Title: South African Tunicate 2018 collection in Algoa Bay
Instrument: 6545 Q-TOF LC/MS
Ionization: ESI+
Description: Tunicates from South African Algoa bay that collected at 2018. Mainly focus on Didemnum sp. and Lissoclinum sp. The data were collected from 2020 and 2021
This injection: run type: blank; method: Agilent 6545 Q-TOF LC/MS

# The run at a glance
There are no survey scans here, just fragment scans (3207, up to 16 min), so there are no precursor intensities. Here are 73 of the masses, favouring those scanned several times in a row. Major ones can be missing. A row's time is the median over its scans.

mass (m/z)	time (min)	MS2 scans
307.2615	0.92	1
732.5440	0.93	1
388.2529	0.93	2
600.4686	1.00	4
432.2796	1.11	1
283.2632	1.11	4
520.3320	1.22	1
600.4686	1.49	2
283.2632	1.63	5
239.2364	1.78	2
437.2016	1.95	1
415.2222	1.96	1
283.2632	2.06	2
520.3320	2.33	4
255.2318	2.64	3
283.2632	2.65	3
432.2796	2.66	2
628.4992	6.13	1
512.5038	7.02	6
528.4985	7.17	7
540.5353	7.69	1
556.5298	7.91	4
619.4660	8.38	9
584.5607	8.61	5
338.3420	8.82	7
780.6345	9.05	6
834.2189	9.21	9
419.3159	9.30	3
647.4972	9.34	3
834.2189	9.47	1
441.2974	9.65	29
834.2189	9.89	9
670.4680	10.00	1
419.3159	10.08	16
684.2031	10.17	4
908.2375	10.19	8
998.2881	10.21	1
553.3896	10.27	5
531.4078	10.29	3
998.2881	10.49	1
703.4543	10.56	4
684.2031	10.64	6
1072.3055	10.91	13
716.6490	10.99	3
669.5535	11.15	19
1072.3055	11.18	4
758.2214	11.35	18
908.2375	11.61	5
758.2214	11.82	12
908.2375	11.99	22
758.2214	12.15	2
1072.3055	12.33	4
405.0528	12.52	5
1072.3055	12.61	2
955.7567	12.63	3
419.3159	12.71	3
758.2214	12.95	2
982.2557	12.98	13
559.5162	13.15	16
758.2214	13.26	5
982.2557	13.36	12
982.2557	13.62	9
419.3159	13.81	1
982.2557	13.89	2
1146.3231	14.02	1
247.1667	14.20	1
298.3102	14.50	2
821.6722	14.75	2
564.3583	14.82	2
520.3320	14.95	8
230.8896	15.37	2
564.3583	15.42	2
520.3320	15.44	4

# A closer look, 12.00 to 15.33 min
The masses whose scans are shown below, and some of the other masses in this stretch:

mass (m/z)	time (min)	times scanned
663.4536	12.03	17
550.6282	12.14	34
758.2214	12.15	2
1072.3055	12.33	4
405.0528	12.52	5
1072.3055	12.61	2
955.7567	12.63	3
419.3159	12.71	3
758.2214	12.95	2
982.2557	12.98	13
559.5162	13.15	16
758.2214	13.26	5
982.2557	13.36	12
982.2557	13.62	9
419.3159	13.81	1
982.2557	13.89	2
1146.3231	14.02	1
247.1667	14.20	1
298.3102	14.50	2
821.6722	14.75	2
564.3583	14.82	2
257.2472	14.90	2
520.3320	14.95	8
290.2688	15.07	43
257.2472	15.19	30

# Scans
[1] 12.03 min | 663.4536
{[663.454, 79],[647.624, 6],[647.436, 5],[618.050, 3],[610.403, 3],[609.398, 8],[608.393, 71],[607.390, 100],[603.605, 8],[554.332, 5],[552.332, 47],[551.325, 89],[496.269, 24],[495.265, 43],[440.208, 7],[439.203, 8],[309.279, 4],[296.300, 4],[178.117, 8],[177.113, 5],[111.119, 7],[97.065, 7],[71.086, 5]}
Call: C42H64O4P+; most likely C42H63O4P as [M+H]+. No structure assigned. A better scan would help confirm this. Estimated probability 0.74.
Peak formulas, by exact mass:
  71.086 = C5H11+
  97.065 = C6H9O+
  439.203 = C26H32O4P+
  495.265 = C30H40O4P+ (C12H24 lost)
  551.325 = C34H48O4P+ (C8H16 lost)
  607.390 = C38H56O4P+ (C4H8 lost)
  663.454 = C42H64O4P+ (precursor)

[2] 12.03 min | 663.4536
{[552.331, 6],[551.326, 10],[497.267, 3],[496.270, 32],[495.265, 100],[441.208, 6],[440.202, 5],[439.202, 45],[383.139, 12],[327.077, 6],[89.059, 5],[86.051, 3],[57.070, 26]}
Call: Low-mass fragments fit 89.059 C4H9O2+, 57.070 C4H9+. No formula scored well. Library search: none.

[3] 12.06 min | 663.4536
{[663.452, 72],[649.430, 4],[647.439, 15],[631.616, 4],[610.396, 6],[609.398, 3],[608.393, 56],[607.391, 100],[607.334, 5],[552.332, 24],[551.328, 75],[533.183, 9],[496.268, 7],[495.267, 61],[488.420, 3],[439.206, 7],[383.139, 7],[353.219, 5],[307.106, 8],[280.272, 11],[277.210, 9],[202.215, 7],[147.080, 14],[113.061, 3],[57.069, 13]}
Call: C42H64O4P+; most likely C42H63O4P as [M+H]+. No structure assigned. A better scan would help confirm this. Estimated probability 0.90.
Chance of each structure for C42H63O4P [M+H]+:
  Tris(2,4-di-tert-butylphenyl)phosphate, CC(C)(C)c1ccc(OP(=O)(Oc2ccc(C(C)(C)C)cc2C(C)(C)C)Oc2ccc(C(C)(C)C)cc2C(C)(C)C)c(C(C)(C)C)c1, p=25%
  tris[2-(2,4,4-trimethylpentan-2-yl)phenyl] phosphate, CC(C)(C)CC(C)(C)c1ccccc1OP(=O)(Oc1ccccc1C(C)(C)CC(C)(C)C)Oc1ccccc1C(C)(C)CC(C)(C)C, p=4%
  tris[4-(2,4,4-trimethylpentan-2-yl)phenyl] phosphate, CC(C)(C)CC(C)(C)c1ccc(OP(=O)(Oc2ccc(C(C)(C)CC(C)(C)C)cc2)Oc2ccc(C(C)(C)CC(C)(C)C)cc2)cc1, p=3%
  other, p=68%
Peak formulas, by exact mass:
  57.069 = C4H9+
  147.080 = C10H11O+
  383.139 = C22H24O4P+
  495.267 = C30H40O4P+ (C12H24 lost)
  551.328 = C34H48O4P+ (C8H16 lost)
  607.391 = C38H56O4P+ (C4H8 lost)
  663.452 = C42H64O4P+ (precursor)

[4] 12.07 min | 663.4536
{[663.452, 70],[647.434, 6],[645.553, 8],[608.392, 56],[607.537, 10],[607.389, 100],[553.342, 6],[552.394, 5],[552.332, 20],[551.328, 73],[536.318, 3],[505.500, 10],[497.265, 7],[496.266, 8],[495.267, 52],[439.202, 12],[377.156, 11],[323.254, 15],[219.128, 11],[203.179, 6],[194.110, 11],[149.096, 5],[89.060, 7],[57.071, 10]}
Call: C42H64O4P+; most likely C42H63O4P as [M+H]+. No structure assigned. A better scan would help confirm this. Estimated probability 0.91.
Chance of each structure for C42H63O4P [M+H]+:
  Tris(2,4-di-tert-butylphenyl)phosphate, CC(C)(C)c1ccc(OP(=O)(Oc2ccc(C(C)(C)C)cc2C(C)(C)C)Oc2ccc(C(C)(C)C)cc2C(C)(C)C)c(C(C)(C)C)c1, p=39%
  tris(2,6-ditert-butylphenyl) phosphate, CC(C)(C)c1cccc(C(C)(C)C)c1OP(=O)(Oc1c(C(C)(C)C)cccc1C(C)(C)C)Oc1c(C(C)(C)C)cccc1C(C)(C)C, p=5%
  tris(2,5-ditert-butylphenyl) phosphate, CC(C)(C)c1ccc(C(C)(C)C)c(OP(=O)(Oc2cc(C(C)(C)C)ccc2C(C)(C)C)Oc2cc(C(C)(C)C)ccc2C(C)(C)C)c1, p=5%
  other, p=51%
Peak formulas, by exact mass:
  149.096 = C10H13O+
  203.179 = C15H23+
  439.202 = C26H32O4P+
  495.267 = C30H40O4P+ (C12H24 lost)
  551.328 = C34H48O4P+ (C8H16 lost)
  553.342 = C34H50O4P+ (C8H14 lost)
  607.389 = C38H56O4P+ (C4H8 lost)
  663.452 = C42H64O4P+ (precursor)

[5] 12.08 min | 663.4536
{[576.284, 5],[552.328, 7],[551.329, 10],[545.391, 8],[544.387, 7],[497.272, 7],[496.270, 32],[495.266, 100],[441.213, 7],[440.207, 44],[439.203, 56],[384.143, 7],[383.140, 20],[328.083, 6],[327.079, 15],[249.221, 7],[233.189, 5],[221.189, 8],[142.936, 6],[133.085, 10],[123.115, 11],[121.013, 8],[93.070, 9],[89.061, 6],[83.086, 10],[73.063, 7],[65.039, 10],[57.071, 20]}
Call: Low-mass fragments fit 93.070 C7H9+, 89.061 C4H9O2+, 83.086 C6H11+, 65.039 C5H5+, 57.071 C4H9+. No formula scored well. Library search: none.

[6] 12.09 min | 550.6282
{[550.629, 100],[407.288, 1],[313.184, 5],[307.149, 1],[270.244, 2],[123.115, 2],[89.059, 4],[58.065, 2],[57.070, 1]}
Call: Best ion formula, uncertain: C38H80N+.

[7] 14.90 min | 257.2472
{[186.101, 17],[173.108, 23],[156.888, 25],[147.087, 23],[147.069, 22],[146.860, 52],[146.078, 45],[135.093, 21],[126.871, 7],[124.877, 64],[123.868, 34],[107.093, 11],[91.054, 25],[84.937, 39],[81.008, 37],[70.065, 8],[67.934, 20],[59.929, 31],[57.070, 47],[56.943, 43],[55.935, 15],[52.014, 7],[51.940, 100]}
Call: Ion formula C16H33O2+; adduct and structure open. A better scan would help confirm this. Some main peaks are unassigned, so the spectrum may be mixed.

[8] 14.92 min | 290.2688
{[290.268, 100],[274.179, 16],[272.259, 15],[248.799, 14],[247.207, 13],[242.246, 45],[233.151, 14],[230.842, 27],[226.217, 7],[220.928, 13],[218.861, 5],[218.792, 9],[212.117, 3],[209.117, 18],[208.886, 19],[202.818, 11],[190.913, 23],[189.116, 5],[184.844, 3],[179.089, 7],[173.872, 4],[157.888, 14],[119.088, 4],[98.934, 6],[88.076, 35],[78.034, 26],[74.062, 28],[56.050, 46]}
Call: Best ion formula, uncertain: C16H36NO3+.

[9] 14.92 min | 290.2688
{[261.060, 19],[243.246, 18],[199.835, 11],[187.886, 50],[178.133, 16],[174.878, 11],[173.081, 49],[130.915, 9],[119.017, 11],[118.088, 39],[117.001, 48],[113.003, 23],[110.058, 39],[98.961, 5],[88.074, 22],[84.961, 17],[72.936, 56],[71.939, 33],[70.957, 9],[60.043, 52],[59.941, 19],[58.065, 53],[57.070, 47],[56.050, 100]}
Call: Best ion formula, uncertain: C16H36NO3+. Some main peaks are unassigned, so the spectrum may be mixed.

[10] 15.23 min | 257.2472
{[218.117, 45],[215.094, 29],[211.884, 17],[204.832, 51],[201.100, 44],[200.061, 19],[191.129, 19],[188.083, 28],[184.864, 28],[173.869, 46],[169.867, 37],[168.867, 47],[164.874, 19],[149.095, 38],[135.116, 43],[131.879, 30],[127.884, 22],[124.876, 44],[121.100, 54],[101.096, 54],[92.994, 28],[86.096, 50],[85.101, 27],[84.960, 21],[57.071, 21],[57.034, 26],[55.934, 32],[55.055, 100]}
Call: Low-mass fragments fit 101.096 C6H13O+, 85.101 C6H13+, 57.071 C4H9+, 57.034 C3H5O+, 55.055 C4H7+. No formula scored well. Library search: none.

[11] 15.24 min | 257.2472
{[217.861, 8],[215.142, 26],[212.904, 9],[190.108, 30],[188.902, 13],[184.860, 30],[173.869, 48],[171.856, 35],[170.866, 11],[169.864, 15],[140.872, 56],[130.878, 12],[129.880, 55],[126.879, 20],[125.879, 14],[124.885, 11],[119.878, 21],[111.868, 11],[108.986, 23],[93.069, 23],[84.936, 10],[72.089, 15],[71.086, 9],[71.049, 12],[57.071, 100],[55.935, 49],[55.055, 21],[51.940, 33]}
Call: Best ion formula, uncertain: C16H33O2+. Some main peaks are unassigned, so the spectrum may be mixed.

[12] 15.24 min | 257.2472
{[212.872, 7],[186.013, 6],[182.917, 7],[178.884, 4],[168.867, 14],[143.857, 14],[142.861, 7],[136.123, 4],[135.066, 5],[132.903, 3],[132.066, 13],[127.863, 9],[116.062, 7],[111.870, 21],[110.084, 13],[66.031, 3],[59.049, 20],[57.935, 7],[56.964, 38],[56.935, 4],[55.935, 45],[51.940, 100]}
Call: Best ion formula, uncertain: C16H33O2+. A better scan would help confirm this. Some main peaks are unassigned, so the spectrum may be mixed.

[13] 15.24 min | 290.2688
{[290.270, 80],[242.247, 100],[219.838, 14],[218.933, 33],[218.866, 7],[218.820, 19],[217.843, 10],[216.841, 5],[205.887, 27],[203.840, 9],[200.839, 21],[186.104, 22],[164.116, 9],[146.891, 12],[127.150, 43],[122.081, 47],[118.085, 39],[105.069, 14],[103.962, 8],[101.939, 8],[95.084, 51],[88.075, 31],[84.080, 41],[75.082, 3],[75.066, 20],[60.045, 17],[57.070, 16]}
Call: Best ion formula, uncertain: C16H36NO3+. Estimated probability 0.85.
Chance of each structure for C16H32O3 [M+NH4]+:
  16-hydroxypalmitic acid, O=C(O)CCCCCCCCCCCCCCCO, p=24%
  hydroxyhexadecanoate, CCCCCCCCCCCCCCC(O)C(=O)O, p=10%
  12-Hydroxyhexadecanoic acid, CCCCC(O)CCCCCCCCCCC(=O)O, p=5%
  other, p=61%
Peak formulas, by exact mass:
  57.070 = C4H9+
  60.045 = C2H6NO+
  84.080 = C5H10N+
  88.075 = C4H10NO+
  105.069 = C8H9+
  118.085 = C5H12NO2+ (C11H24O lost)
  122.081 = C4H12NO3+ (C12H24 lost)
  242.247 = C15H32NO+ (CH4O2 lost)
  290.270 = C16H36NO3+ (precursor)

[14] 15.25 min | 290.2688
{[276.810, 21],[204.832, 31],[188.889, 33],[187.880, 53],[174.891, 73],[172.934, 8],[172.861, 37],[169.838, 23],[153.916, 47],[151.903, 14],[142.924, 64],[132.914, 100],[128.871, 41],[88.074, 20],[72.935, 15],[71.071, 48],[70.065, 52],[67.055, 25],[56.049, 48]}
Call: Best ion formula, uncertain: C16H36NO3+. Some main peaks are unassigned, so the spectrum may be mixed.

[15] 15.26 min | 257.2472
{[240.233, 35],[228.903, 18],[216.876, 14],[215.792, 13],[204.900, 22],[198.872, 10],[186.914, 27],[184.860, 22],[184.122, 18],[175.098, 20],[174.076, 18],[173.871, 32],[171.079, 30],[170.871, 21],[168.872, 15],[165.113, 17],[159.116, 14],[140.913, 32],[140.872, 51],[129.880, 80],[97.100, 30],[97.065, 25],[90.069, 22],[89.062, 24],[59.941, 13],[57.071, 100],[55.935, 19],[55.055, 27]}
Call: Best ion formula, uncertain: C16H33O2+. Some main peaks are unassigned, so the spectrum may be mixed.

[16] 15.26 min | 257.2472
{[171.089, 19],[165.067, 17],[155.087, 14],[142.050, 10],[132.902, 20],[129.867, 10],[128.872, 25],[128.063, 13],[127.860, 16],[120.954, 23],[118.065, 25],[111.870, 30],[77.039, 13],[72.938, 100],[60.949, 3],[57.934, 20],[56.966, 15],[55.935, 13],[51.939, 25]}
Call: Best ion formula, uncertain: C16H33O2+. A better scan would help confirm this. Some main peaks are unassigned, so the spectrum may be mixed.

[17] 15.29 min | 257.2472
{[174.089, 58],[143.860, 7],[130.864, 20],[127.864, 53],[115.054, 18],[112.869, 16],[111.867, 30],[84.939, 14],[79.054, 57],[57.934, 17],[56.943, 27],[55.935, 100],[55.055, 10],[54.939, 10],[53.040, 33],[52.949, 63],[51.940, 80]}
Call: Best ion formula, uncertain: C16H33O2+. A better scan would help confirm this. Some main peaks are unassigned, so the spectrum may be mixed.

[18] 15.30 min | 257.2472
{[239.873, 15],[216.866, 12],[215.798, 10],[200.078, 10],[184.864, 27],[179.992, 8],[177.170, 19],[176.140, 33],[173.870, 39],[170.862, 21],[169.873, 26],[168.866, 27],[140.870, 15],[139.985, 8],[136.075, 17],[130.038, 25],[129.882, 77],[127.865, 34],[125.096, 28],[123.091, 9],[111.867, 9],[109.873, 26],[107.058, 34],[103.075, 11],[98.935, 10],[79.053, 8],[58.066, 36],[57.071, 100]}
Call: Best ion formula, uncertain: C16H33O2+. Some main peaks are unassigned, so the spectrum may be mixed.

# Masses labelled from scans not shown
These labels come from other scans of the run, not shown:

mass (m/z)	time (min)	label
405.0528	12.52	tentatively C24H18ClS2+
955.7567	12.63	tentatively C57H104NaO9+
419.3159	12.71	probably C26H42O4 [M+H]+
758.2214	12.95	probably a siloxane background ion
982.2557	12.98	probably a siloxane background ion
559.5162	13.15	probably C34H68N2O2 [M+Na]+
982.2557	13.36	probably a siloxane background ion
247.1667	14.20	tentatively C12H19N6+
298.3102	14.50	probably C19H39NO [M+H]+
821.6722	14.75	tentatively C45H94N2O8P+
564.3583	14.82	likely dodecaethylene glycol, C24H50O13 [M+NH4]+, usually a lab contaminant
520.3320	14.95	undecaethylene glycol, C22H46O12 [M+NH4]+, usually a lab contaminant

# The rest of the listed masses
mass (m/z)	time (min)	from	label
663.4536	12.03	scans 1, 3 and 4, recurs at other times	probably C42H63O4P [M+H]+ (perhaps background, or a peak's tail)
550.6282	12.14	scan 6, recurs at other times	tentatively C38H80N+ (perhaps background, or a peak's tail)
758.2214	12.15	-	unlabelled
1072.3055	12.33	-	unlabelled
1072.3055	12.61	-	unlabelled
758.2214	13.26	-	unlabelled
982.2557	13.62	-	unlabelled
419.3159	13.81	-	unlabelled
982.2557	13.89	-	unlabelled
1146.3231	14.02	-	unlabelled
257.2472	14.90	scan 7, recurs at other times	probably C16H33O2+ (the spectrum may be mixed) (perhaps background, or a peak's tail)
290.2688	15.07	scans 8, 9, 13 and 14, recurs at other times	tentatively C16H36NO3+ (perhaps background, or a peak's tail)
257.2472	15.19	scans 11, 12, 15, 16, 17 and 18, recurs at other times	tentatively C16H33O2+ (the spectrum may be mixed) (perhaps background, or a peak's tail)